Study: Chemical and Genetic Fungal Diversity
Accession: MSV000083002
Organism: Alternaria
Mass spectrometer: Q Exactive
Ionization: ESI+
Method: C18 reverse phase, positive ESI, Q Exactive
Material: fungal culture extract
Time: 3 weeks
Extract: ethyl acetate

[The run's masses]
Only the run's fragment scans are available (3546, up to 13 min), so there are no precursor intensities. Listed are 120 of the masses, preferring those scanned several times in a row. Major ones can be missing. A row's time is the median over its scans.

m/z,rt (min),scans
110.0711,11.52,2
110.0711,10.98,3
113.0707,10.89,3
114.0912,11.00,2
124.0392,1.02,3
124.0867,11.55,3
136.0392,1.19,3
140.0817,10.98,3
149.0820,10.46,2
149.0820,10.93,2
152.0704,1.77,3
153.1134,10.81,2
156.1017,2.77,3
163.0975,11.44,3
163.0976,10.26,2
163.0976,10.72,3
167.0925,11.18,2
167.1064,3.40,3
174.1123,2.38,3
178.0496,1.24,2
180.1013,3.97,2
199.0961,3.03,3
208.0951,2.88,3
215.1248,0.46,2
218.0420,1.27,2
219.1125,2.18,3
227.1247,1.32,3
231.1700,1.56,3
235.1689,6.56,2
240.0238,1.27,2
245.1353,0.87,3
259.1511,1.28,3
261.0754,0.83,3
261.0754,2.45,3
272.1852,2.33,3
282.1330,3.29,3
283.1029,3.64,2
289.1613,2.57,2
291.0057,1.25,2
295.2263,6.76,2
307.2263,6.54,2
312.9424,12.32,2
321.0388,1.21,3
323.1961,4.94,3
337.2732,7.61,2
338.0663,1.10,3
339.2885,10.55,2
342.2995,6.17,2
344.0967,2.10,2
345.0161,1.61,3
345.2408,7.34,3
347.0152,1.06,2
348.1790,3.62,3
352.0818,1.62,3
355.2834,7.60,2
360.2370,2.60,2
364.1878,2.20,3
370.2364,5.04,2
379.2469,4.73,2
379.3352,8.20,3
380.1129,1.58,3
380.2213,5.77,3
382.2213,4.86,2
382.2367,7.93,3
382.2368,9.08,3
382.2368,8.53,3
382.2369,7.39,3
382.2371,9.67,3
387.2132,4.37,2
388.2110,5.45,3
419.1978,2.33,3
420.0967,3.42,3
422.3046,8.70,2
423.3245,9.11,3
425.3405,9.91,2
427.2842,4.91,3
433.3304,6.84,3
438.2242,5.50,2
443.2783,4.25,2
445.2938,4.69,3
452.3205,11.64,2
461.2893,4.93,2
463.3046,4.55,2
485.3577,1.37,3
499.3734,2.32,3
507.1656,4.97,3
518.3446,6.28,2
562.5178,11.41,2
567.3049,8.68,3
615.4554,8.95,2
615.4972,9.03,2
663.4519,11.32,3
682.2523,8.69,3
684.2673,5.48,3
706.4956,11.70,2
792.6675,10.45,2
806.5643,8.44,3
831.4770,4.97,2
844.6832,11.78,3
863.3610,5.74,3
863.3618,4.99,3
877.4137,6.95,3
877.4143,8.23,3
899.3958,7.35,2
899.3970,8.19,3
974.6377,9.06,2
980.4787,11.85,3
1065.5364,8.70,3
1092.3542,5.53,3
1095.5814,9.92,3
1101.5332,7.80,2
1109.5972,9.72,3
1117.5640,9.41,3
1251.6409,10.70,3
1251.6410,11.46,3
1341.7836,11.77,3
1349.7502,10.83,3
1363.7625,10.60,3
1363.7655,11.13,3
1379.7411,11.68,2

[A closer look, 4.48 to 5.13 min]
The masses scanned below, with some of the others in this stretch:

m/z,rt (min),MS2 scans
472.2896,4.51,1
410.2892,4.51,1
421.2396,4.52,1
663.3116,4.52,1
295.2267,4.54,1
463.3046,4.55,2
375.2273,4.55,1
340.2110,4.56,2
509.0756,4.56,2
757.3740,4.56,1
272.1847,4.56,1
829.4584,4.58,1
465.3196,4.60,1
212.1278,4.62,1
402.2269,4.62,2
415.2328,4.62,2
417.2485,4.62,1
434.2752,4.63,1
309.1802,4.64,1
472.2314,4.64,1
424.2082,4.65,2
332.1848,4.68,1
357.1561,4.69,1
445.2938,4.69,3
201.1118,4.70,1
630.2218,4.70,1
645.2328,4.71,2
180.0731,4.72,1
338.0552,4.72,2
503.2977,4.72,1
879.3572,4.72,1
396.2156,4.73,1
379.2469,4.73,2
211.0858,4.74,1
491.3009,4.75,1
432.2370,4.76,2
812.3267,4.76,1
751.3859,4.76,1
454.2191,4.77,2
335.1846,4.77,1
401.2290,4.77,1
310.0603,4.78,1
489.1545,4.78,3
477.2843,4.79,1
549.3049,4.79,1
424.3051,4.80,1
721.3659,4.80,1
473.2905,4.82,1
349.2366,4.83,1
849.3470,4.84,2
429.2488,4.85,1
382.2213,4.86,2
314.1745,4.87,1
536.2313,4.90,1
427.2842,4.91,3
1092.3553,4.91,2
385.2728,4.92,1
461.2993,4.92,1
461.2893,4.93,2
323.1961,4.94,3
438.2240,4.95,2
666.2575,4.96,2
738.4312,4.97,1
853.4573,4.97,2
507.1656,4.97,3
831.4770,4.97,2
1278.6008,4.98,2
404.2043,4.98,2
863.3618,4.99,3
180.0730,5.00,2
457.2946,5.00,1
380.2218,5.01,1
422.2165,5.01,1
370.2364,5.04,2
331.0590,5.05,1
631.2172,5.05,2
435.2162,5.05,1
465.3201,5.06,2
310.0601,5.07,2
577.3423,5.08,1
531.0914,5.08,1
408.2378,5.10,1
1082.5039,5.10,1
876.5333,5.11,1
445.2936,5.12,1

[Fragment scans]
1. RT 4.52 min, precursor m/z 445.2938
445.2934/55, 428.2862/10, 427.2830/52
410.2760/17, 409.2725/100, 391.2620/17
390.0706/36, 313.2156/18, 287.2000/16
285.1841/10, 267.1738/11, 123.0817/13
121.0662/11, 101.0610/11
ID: Ion C27H41O5+, likely [M+H]+ of C27H40O5; structure open.
Annotated peaks: 445.2934: precursor; 427.2830: C27H39O4+ (H2O lost); 409.2725: C27H37O3+ (2 H2O lost); 391.2620: C27H35O2+ (3 H2O lost); 313.2156: C21H29O2+ (C6H12O3 lost); 287.2000: C19H27O2+ (C8H14O3 lost); 285.1841: C19H25O2+ (C8H16O3 lost); 267.1738: C19H23O+ (C8H18O4 lost)

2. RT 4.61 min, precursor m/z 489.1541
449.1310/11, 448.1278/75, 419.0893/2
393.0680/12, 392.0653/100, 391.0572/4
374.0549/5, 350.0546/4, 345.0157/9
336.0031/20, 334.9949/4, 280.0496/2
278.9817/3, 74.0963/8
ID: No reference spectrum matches. No formula scored well. Fragments with one fitting formula: 74.0963 C4H12N+.

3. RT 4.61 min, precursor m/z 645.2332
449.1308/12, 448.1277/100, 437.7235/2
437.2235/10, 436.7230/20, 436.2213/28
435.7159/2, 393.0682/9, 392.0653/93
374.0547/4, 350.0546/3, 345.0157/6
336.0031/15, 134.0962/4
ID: Tentative composition C33H39O13+. What was isolated is the M+2 isotope of that ion.

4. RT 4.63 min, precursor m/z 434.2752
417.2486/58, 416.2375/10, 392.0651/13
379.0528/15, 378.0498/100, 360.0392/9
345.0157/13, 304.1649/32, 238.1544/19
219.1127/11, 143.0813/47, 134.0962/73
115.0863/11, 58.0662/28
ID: Ion C22H36N5O4+, likely [M+NH4]+ of C22H32N4O4; structure open. Class: Carboxylic acids and derivatives.
Annotated peaks: 417.2486: C22H33N4O4+ (NH3 lost); 304.1649: C16H22N3O3+ (C6H14N2O lost); 238.1544: C12H20N3O2+ (C10H16N2O2 lost); 219.1127: C12H15N2O2+; 143.0813: C6H11N2O2+; 134.0962: C9H12N+; 115.0863: C5H11N2O+

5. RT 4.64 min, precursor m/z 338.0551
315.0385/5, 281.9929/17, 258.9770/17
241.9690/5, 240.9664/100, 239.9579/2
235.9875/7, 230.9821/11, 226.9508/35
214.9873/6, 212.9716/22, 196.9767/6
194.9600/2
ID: Likely inorganic or metal-containing ion.

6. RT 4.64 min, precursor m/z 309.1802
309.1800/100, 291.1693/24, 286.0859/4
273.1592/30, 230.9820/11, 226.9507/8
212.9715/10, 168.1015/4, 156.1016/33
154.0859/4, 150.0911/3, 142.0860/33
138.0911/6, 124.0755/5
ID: Tentative composition C16H25N2O4+.
Annotated peaks: 309.1800: precursor; 291.1693: C16H23N2O3+ (H2O lost); 273.1592: C16H21N2O2+ (2 H2O lost); 168.1015: C9H14NO2+ (C7H11NO2 lost); 156.1016: C8H14NO2+ (C8H11NO2 lost); 154.0859: C8H12NO2+ (C8H13NO2 lost); 150.0911: C9H12NO+ (C7H13NO3 lost); 142.0860: C7H12NO2+ (C9H13NO2 lost); 138.0911: C8H12NO+ (C8H13NO3 lost); 124.0755: C7H10NO+ (C9H15NO3 lost)

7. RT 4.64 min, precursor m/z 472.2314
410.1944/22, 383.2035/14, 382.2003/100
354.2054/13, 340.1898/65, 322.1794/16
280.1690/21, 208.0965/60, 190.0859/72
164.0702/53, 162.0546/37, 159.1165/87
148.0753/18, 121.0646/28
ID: The ion is C26H34NO7+.
Annotated peaks: 410.1944: C24H28NO5+ (C2H6O2 lost); 382.2003: C23H28NO4+ (C3H6O3 lost); 354.2054: C22H28NO3+ (C4H6O4 lost); 340.1898: C21H26NO3+ (C5H8O4 lost); 322.1794: C21H24NO2+ (C5H10O5 lost); 280.1690: C19H22NO+ (C7H12O6 lost); 208.0965: C11H14NO3+; 190.0859: C11H12NO2+; 164.0702: C9H10NO2+; 162.0546: C9H8NO2+; 159.1165: C12H15+; 148.0753: C9H10NO+; 121.0646: C8H9O+

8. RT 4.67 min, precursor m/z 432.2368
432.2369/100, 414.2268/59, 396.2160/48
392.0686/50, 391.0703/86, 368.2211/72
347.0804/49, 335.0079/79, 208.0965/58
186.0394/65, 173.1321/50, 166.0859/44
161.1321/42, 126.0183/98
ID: Ion C24H34NO6+, likely [M+H]+ of C24H33NO6; structure open. This scan alone may not settle the call.
Annotated peaks: 432.2369: precursor; 414.2268: C24H32NO5+ (H2O lost); 396.2160: C24H30NO4+ (2 H2O lost); 368.2211: C23H30NO3+ (CH2O2 + H2O lost); 208.0965: C11H14NO3+; 186.0394: C7H8NO5+; 173.1321: C13H17+; 166.0859: C9H12NO2+; 161.1321: C12H17+; 126.0183: C5H4NO3+

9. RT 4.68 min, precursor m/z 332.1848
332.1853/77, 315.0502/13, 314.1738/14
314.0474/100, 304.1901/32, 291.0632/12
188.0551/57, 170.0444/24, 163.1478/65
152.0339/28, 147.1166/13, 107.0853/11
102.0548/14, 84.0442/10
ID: The ion is C19H26NO4+.
Annotated peaks: 332.1853: precursor; 314.1738: C19H24NO3+ (H2O lost); 304.1901: C18H26NO3+ (CO lost); 170.0444: C7H8NO4+ (C12H18 lost); 163.1478: C12H19+ (C7H7NO4 lost); 152.0339: C7H6NO3+ (C12H20O lost); 147.1166: C11H15+ (C8H11NO4 lost); 107.0853: C8H11+; 102.0548: C4H8NO2+; 84.0442: C4H6NO+

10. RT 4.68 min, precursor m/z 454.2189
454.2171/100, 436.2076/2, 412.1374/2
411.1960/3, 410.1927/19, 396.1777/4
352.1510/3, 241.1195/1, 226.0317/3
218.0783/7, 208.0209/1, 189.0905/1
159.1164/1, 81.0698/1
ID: Ion C24H33NNaO6+, likely [M+Na]+ of C24H33NO6; structure open.
Annotated peaks: 454.2171: precursor; 436.2076: C24H31NNaO5+ (H2O lost); 410.1927: C22H29NNaO5+ (C2H4O lost); 396.1777: C21H27NNaO5+ (C3H6O lost); 352.1510: C19H23NNaO4+ (C5H10O2 lost); 241.1195: C14H18NaO2+; 226.0317: C7H9NNaO6+; 218.0783: C10H13NNaO3+; 208.0209: C7H7NNaO5+; 189.0905: C12H13O2+; 159.1164: C12H15+; 81.0698: C6H9+

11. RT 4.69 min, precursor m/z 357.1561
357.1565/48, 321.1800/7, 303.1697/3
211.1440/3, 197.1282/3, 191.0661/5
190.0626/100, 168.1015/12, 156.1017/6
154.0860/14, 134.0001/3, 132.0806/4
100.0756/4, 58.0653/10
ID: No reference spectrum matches. No formula scored well. Fragments with one fitting formula: 156.1017 C8H14NO2+, 154.0860 C8H12NO2+, 58.0653 C3H8N+.

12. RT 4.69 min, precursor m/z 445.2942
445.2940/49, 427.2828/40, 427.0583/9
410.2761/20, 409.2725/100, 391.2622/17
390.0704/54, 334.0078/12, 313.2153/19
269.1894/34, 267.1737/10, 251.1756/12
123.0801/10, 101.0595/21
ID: Ion C27H41O5+, likely [M+H]+ of C27H40O5; structure open.
Annotated peaks: 445.2940: precursor; 427.2828: C27H39O4+ (H2O lost); 409.2725: C27H37O3+ (2 H2O lost); 391.2622: C27H35O2+ (3 H2O lost); 313.2153: C21H29O2+ (C6H12O3 lost); 269.1894: C19H25O+ (C8H16O4 lost); 267.1737: C19H23O+ (C8H18O4 lost); 123.0801: C8H11O+; 101.0595: C5H9O2+

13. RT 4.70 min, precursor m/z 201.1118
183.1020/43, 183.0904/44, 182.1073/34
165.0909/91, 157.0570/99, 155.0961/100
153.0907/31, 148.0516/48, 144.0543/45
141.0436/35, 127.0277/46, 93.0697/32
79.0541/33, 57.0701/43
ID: Ion C10H17O4+, likely [M+H]+ of C10H16O4; structure open.

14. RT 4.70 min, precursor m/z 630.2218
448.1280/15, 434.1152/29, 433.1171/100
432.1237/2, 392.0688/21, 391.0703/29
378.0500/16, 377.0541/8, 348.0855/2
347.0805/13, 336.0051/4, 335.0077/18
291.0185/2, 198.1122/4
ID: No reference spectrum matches. Ranked ion formulas (unconfirmed): C37H32N3O7+, score 0.19.

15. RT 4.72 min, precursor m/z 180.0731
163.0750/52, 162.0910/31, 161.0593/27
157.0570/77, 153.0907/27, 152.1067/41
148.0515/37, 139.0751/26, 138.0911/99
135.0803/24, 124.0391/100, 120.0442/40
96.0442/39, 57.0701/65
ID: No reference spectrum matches. No formula scored well. Fragments with one fitting formula: 96.0442 C5H6NO+, 57.0701 C4H9+.

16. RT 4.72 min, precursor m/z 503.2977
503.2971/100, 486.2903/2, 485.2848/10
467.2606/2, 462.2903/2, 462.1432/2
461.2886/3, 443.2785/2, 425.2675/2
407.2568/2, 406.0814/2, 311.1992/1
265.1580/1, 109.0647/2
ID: Tentative composition C27H44NaO7+.

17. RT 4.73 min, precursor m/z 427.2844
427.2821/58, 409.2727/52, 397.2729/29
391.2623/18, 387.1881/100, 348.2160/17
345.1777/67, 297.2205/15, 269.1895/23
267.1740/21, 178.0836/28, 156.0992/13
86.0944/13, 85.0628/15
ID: The ion is C27H39O4+. This scan alone may not settle the call. Some main peaks are unassigned, so the spectrum may be mixed.

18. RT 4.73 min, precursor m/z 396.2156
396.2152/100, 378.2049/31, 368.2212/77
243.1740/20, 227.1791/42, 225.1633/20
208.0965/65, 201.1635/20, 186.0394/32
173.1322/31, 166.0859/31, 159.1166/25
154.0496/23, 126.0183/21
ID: Tentative composition C24H30NO4+.
Annotated peaks: 396.2152: precursor; 378.2049: C24H28NO3+ (H2O lost); 368.2212: C23H30NO3+ (CO lost); 243.1740: C17H23O+ (C7H7NO3 lost); 227.1791: C17H23+ (C7H7NO4 lost); 225.1633: C17H21+ (C7H9NO4 lost); 208.0965: C11H14NO3+ (C13H16O lost); 201.1635: C15H21+ (C9H9NO4 lost); 173.1322: C13H17+; 166.0859: C9H12NO2+; 159.1166: C12H15+; 154.0496: C7H8NO3+; 126.0183: C5H4NO3+

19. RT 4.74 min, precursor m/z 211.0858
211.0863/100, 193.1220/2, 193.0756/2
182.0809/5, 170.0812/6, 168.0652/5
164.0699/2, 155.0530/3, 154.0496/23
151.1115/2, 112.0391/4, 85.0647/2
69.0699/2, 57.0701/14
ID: Tentative composition C13H11N2O+. The call may need more than this one scan.

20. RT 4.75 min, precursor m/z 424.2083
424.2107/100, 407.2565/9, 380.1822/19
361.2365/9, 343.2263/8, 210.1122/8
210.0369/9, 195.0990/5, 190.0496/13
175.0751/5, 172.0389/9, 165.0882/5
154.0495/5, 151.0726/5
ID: Tentative composition C23H31NNaO5+.
Annotated peaks: 424.2107: precursor; 380.1822: C21H27NNaO4+ (C2H4O lost); 343.2263: C22H31O3+ (CNNaO2 lost); 210.1122: C11H16NO3+; 210.0369: C7H9NNaO5+; 195.0990: C9H16NaO3+; 190.0496: C10H8NO3+; 175.0751: C11H11O2+; 172.0389: C10H6NO2+; 165.0882: C8H14NaO2+; 154.0495: C7H8NO3+; 151.0726: C7H12NaO2+

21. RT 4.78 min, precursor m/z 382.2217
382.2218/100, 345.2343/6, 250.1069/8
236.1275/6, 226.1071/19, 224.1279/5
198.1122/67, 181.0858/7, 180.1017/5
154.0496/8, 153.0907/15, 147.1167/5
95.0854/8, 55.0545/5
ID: Tentative composition C20H32NO6+. This scan alone may not settle the call.
Annotated peaks: 382.2218: precursor; 250.1069: C13H16NO4+ (C7H16O2 lost); 236.1275: C13H18NO3+ (C7H14O3 lost); 226.1071: C11H16NO4+ (C9H16O2 lost); 224.1279: C12H18NO3+ (C8H14O3 lost); 198.1122: C10H16NO3+ (C10H16O3 lost); 181.0858: C10H13O3+; 180.1017: C10H14NO2+; 154.0496: C7H8NO3+; 153.0907: C9H13O2+; 147.1167: C11H15+; 95.0854: C7H11+; 55.0545: C4H7+

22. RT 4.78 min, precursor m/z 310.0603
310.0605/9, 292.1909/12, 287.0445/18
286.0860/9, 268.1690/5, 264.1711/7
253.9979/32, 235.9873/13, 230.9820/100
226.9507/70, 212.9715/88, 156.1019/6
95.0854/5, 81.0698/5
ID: Likely inorganic or metal-containing ion.

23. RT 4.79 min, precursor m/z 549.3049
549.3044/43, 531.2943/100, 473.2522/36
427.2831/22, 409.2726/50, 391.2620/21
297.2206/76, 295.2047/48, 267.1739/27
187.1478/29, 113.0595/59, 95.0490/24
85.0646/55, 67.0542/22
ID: The ion is C30H45O9+. Class: Steroids and steroid derivatives.
Annotated peaks: 549.3044: precursor; 531.2943: C30H43O8+ (H2O lost); 473.2522: C27H37O7+ (C3H8O2 lost); 427.2831: C27H39O4+ (C3H6O5 lost); 409.2726: C27H37O3+ (C3H8O6 lost); 391.2620: C27H35O2+; 297.2206: C21H29O+; 295.2047: C21H27O+; 267.1739: C19H23O+; 187.1478: C14H19+; 113.0595: C6H9O2+; 95.0490: C6H7O+; 85.0646: C5H9O+; 67.0542: C5H7+

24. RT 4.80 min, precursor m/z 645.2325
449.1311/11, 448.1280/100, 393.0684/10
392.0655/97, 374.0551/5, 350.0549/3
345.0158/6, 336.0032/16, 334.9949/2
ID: Tentative composition C33H39O13+. What was isolated is the M+2 isotope of that ion.

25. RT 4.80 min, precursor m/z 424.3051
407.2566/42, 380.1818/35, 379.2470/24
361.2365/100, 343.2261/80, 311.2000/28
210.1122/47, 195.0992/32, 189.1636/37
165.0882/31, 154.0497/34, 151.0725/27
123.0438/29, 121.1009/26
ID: The ion is C24H42NO5+. Class: Prenol lipids.
Annotated peaks: 379.2470: C22H35O5+ (C2H7N lost); 361.2365: C22H33O4+; 343.2261: C22H31O3+; 311.2000: C21H27O2+; 210.1122: C11H16NO3+; 189.1636: C14H21+; 154.0497: C7H8NO3+; 123.0438: C7H7O2+; 121.1009: C9H13+

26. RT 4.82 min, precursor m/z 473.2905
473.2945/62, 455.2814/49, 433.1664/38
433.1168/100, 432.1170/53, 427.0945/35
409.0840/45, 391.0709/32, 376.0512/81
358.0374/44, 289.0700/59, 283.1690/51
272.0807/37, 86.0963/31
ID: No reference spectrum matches. No formula scored well. Losses from the precursor: H2O to 455.2814. Fragments with one fitting formula: 86.0963 C5H12N+.

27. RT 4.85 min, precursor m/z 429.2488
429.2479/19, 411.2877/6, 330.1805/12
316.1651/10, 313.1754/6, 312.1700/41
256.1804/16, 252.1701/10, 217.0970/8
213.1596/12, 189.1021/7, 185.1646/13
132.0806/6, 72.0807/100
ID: The ion is C23H33N4O4+. Class: Carboxylic acids and derivatives.
Annotated peaks: 429.2479: precursor; 330.1805: C18H24N3O3+ (C5H9NO lost); 316.1651: C17H22N3O3+ (C6H11NO lost); 312.1700: C18H22N3O2+ (C5H11NO2 lost); 256.1804: C16H22N3+ (C7H11NO4 lost); 252.1701: C13H22N3O2+ (C10H11NO2 lost); 217.0970: C12H13N2O2+; 213.1596: C11H21N2O2+; 189.1021: C11H13N2O+; 185.1646: C10H21N2O+; 132.0806: C9H10N+; 72.0807: C4H10N+

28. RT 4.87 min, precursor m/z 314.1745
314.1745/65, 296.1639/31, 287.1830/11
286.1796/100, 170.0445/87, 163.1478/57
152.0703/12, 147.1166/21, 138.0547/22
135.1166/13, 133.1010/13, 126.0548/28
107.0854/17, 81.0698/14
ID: The ion is C19H24NO3+.
Annotated peaks: 314.1745: precursor; 296.1639: C19H22NO2+ (H2O lost); 286.1796: C18H24NO2+ (CO lost); 163.1478: C12H19+ (C7H5NO3 lost); 152.0703: C8H10NO2+ (C11H14O lost); 147.1166: C11H15+ (C8H9NO3 lost); 138.0547: C7H8NO2+ (C12H16O lost); 135.1166: C10H15+ (C9H9NO3 lost); 133.1010: C10H13+ (C9H11NO3 lost); 126.0548: C6H8NO2+ (C13H16O lost); 107.0854: C8H11+; 81.0698: C6H9+

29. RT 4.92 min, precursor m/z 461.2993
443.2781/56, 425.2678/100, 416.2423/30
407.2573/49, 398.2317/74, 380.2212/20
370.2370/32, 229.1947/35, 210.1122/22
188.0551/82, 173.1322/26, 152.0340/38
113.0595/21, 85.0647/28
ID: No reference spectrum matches. No formula scored well. Losses from the precursor: C2H7N to 416.2423, C3H9NO2 to 370.2370. Fragments with one fitting formula: 173.1322 C13H17+, 113.0595 C6H9O2+, 85.0647 C5H9O+.

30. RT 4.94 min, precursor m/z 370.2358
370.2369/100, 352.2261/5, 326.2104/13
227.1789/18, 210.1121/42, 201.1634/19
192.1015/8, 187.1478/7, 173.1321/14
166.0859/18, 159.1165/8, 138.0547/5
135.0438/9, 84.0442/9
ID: Ion C23H32NO3+, likely [M+H]+ of C23H31NO3; structure open.
Annotated peaks: 370.2369: precursor; 352.2261: C23H30NO2+ (H2O lost); 326.2104: C21H28NO2+ (C2H4O lost); 227.1789: C17H23+ (C6H9NO3 lost); 210.1121: C11H16NO3+ (C12H16 lost); 201.1634: C15H21+ (C8H11NO3 lost); 192.1015: C11H14NO2+ (C12H18O lost); 187.1478: C14H19+ (C9H13NO3 lost); 173.1321: C13H17+ (C10H15NO3 lost); 166.0859: C9H12NO2+; 159.1165: C12H15+; 138.0547: C7H8NO2+; 135.0438: C8H7O2+; 84.0442: C4H6NO+

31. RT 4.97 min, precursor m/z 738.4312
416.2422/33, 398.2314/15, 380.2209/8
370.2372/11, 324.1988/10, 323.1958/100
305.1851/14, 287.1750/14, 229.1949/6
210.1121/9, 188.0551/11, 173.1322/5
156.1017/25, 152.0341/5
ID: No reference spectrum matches. Ranked ion formulas (unconfirmed): C41H60N3O9+, score 0.16. Fragments with one fitting formula: 156.1017 C8H14NO2+.

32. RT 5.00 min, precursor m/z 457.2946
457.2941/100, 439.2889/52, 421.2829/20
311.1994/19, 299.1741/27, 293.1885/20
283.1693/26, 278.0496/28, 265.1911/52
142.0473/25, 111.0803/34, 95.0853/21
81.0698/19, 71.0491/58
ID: Tentative composition C28H41O5+.
Annotated peaks: 457.2941: precursor; 311.1994: C21H27O2+ (C7H14O3 lost); 293.1885: C21H25O+ (C7H16O4 lost); 283.1693: C19H23O2+ (C9H18O3 lost); 111.0803: C7H11O+; 95.0853: C7H11+; 81.0698: C6H9+; 71.0491: C4H7O+

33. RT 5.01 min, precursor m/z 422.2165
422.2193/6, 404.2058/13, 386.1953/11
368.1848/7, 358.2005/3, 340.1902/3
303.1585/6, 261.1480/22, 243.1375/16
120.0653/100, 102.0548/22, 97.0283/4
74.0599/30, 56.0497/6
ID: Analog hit: 3-hydroxynonanoyl threonine | CCCCCCC(O)CC(=O)NC(C(=O)O)C(C)O | [M+H]+ | delta +146.0368 | +C9H6O2. Likely C22H31NO7, observed as [M+H]+. The formula is firmer than the structure.
Annotated peaks: 422.2193: precursor; 404.2058: C22H30NO6+ (H2O lost); 386.1953: C22H28NO5+ (2 H2O lost); 358.2005: C21H28NO4+ (CH2O2 + H2O lost); 243.1375: C16H19O2+ (C6H13NO5 lost); 120.0653: C4H10NO3+; 102.0548: C4H8NO2+; 74.0599: C3H8NO+; 56.0497: C3H6N+

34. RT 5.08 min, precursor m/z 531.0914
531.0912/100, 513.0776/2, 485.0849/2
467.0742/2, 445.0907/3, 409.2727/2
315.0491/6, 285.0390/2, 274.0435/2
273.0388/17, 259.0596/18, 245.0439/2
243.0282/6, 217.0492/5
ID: Ion C28H19O11+, likely [M+H]+ of C28H18O11; structure open.
Annotated peaks: 531.0912: precursor; 485.0849: C27H17O9+ (CH2O2 lost); 467.0742: C27H15O8+ (CH2O2 + H2O lost); 445.0907: C25H17O8+ (C3H2O3 lost); 315.0491: C16H11O7+; 285.0390: C15H9O6+; 273.0388: C14H9O6+; 259.0596: C14H11O5+; 245.0439: C13H9O5+; 243.0282: C13H7O5+; 217.0492: C12H9O4+
Structure candidates for C28H18O11 [M+H]+, most likely first: 0.16 dialtenuisol, COc1cc(O)c2c(=O)oc3c(-c4c(O)cc5c(c4O)c(=O)oc4cc(O)cc(C)c45)c(O)c(O)cc3c2c1; 0.84 other

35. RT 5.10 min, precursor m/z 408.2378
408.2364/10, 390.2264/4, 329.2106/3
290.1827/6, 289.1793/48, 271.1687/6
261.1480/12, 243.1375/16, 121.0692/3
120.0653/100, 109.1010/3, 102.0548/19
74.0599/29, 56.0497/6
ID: Ion C22H34NO6+, likely [M+H]+ of C22H33NO6; structure open.
Annotated peaks: 408.2364: precursor; 289.1793: C18H25O3+ (C4H9NO3 lost); 271.1687: C18H23O2+ (C4H11NO4 lost); 261.1480: C16H21O3+ (C6H13NO3 lost); 243.1375: C16H19O2+ (C6H15NO4 lost); 120.0653: C4H10NO3+; 102.0548: C4H8NO2+; 74.0599: C3H8NO+; 56.0497: C3H6N+

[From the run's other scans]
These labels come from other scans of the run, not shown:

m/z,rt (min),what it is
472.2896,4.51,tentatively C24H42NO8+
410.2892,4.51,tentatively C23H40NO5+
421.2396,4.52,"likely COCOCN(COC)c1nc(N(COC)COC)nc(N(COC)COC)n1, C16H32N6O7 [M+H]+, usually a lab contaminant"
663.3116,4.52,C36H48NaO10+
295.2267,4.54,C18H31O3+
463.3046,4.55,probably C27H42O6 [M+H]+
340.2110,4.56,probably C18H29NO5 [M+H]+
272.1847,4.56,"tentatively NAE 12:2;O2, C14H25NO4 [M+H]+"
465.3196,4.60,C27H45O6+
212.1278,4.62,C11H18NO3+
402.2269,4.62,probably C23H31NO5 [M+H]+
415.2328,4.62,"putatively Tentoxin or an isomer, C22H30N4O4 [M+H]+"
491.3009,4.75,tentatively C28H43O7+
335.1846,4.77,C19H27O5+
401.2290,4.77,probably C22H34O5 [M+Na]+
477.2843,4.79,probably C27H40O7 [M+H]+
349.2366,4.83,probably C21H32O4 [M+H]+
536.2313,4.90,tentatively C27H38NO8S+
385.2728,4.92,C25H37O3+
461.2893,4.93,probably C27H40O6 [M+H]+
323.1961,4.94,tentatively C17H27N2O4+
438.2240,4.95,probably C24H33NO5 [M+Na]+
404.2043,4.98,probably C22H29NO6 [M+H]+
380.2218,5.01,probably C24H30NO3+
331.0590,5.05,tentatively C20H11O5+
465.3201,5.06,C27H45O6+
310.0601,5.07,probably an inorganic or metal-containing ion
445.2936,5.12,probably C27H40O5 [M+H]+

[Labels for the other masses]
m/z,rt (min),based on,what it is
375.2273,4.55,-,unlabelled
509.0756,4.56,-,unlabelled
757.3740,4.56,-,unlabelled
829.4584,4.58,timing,probably [2M+H]+ of the molecule that gives 415.2328 (putatively Tentoxin or an isomer)
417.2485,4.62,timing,probably [M+H]+ of the molecule that gives 434.2752 (C22H32N4O4)
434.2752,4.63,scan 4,probably C22H32N4O4 [M+NH4]+
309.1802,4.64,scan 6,tentatively C16H25N2O4+
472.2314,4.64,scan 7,C26H34NO7+
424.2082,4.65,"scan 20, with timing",probably [M+Na]+ of the molecule that gives 402.2269 (C23H31NO5)
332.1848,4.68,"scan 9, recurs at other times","C19H26NO4+ (perhaps background, or a peak's tail)"
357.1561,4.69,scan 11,unlabelled
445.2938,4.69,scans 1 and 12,probably C27H40O5 [M+H]+
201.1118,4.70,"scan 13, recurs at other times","probably C10H16O4 [M+H]+ (perhaps background, or a peak's tail)"
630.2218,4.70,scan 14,unlabelled
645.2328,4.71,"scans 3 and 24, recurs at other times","perhaps an isotope peak of C33H39O13+ (perhaps background, or a peak's tail)"
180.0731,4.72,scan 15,unlabelled
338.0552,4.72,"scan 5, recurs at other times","probably an inorganic or metal-containing ion (perhaps background, or a peak's tail)"
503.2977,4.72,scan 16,tentatively C27H44NaO7+
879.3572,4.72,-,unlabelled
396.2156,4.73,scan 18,tentatively C24H30NO4+
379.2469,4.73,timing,probably [M+H]+ of the molecule that gives 401.2290 (C22H34O5)
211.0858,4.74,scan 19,tentatively C13H11N2O+
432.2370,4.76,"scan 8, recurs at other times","probably C24H33NO6 [M+H]+ (perhaps background, or a peak's tail)"
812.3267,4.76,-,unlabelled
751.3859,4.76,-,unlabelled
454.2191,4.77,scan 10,probably C24H33NO6 [M+Na]+
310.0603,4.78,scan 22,probably an inorganic or metal-containing ion
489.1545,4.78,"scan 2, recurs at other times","unlabelled (perhaps background, or a peak's tail)"
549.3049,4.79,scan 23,C30H45O9+
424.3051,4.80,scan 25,C24H42NO5+
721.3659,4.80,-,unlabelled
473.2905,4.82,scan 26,unlabelled
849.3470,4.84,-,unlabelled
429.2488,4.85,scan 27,C23H33N4O4+
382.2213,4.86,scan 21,tentatively C20H32NO6+
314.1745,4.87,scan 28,C19H24NO3+
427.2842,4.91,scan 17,probably C27H39O4+ (the spectrum may be mixed)
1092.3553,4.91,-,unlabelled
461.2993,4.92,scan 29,unlabelled
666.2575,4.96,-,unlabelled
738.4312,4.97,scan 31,unlabelled
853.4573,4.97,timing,probably [2M+Na]+ of the molecule that gives 438.2240 (C24H33NO5)
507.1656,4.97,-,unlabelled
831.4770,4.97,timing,probably [2M+H]+ of the molecule that gives 438.2240 (C24H33NO5)
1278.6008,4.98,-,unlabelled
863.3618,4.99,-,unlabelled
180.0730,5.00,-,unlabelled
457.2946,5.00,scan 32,tentatively C28H41O5+
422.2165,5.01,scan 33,probably C22H31NO7 [M+H]+
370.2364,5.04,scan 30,probably C23H31NO3 [M+H]+
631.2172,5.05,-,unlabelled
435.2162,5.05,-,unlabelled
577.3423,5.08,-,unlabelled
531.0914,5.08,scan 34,probably C28H18O11 [M+H]+
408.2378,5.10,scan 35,probably C22H33NO6 [M+H]+
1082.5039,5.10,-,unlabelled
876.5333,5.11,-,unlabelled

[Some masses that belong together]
- At 4.62 min, 2 masses probably come from one molecule, C23H31NO5: 402.2269 [M+H]+ and 424.2082 [M+Na]+.
- At 4.62 min, 2 masses probably come from one molecule, putatively Tentoxin or an isomer (C22H30N4O4): 415.2328 [M+H]+ and 829.4584 [2M+H]+.
- At 4.63 min, 2 masses probably come from one molecule, C22H32N4O4: 434.2752 [M+NH4]+ and 417.2485 [M+H]+.
- At 4.77 min, 2 masses probably come from one molecule, C22H34O5: 401.2290 [M+Na]+ and 379.2469 [M+H]+.
- At 4.95 min, 3 masses probably come from one molecule, C24H33NO5: 438.2240 [M+Na]+, 831.4770 [2M+H]+ and 853.4573 [2M+Na]+.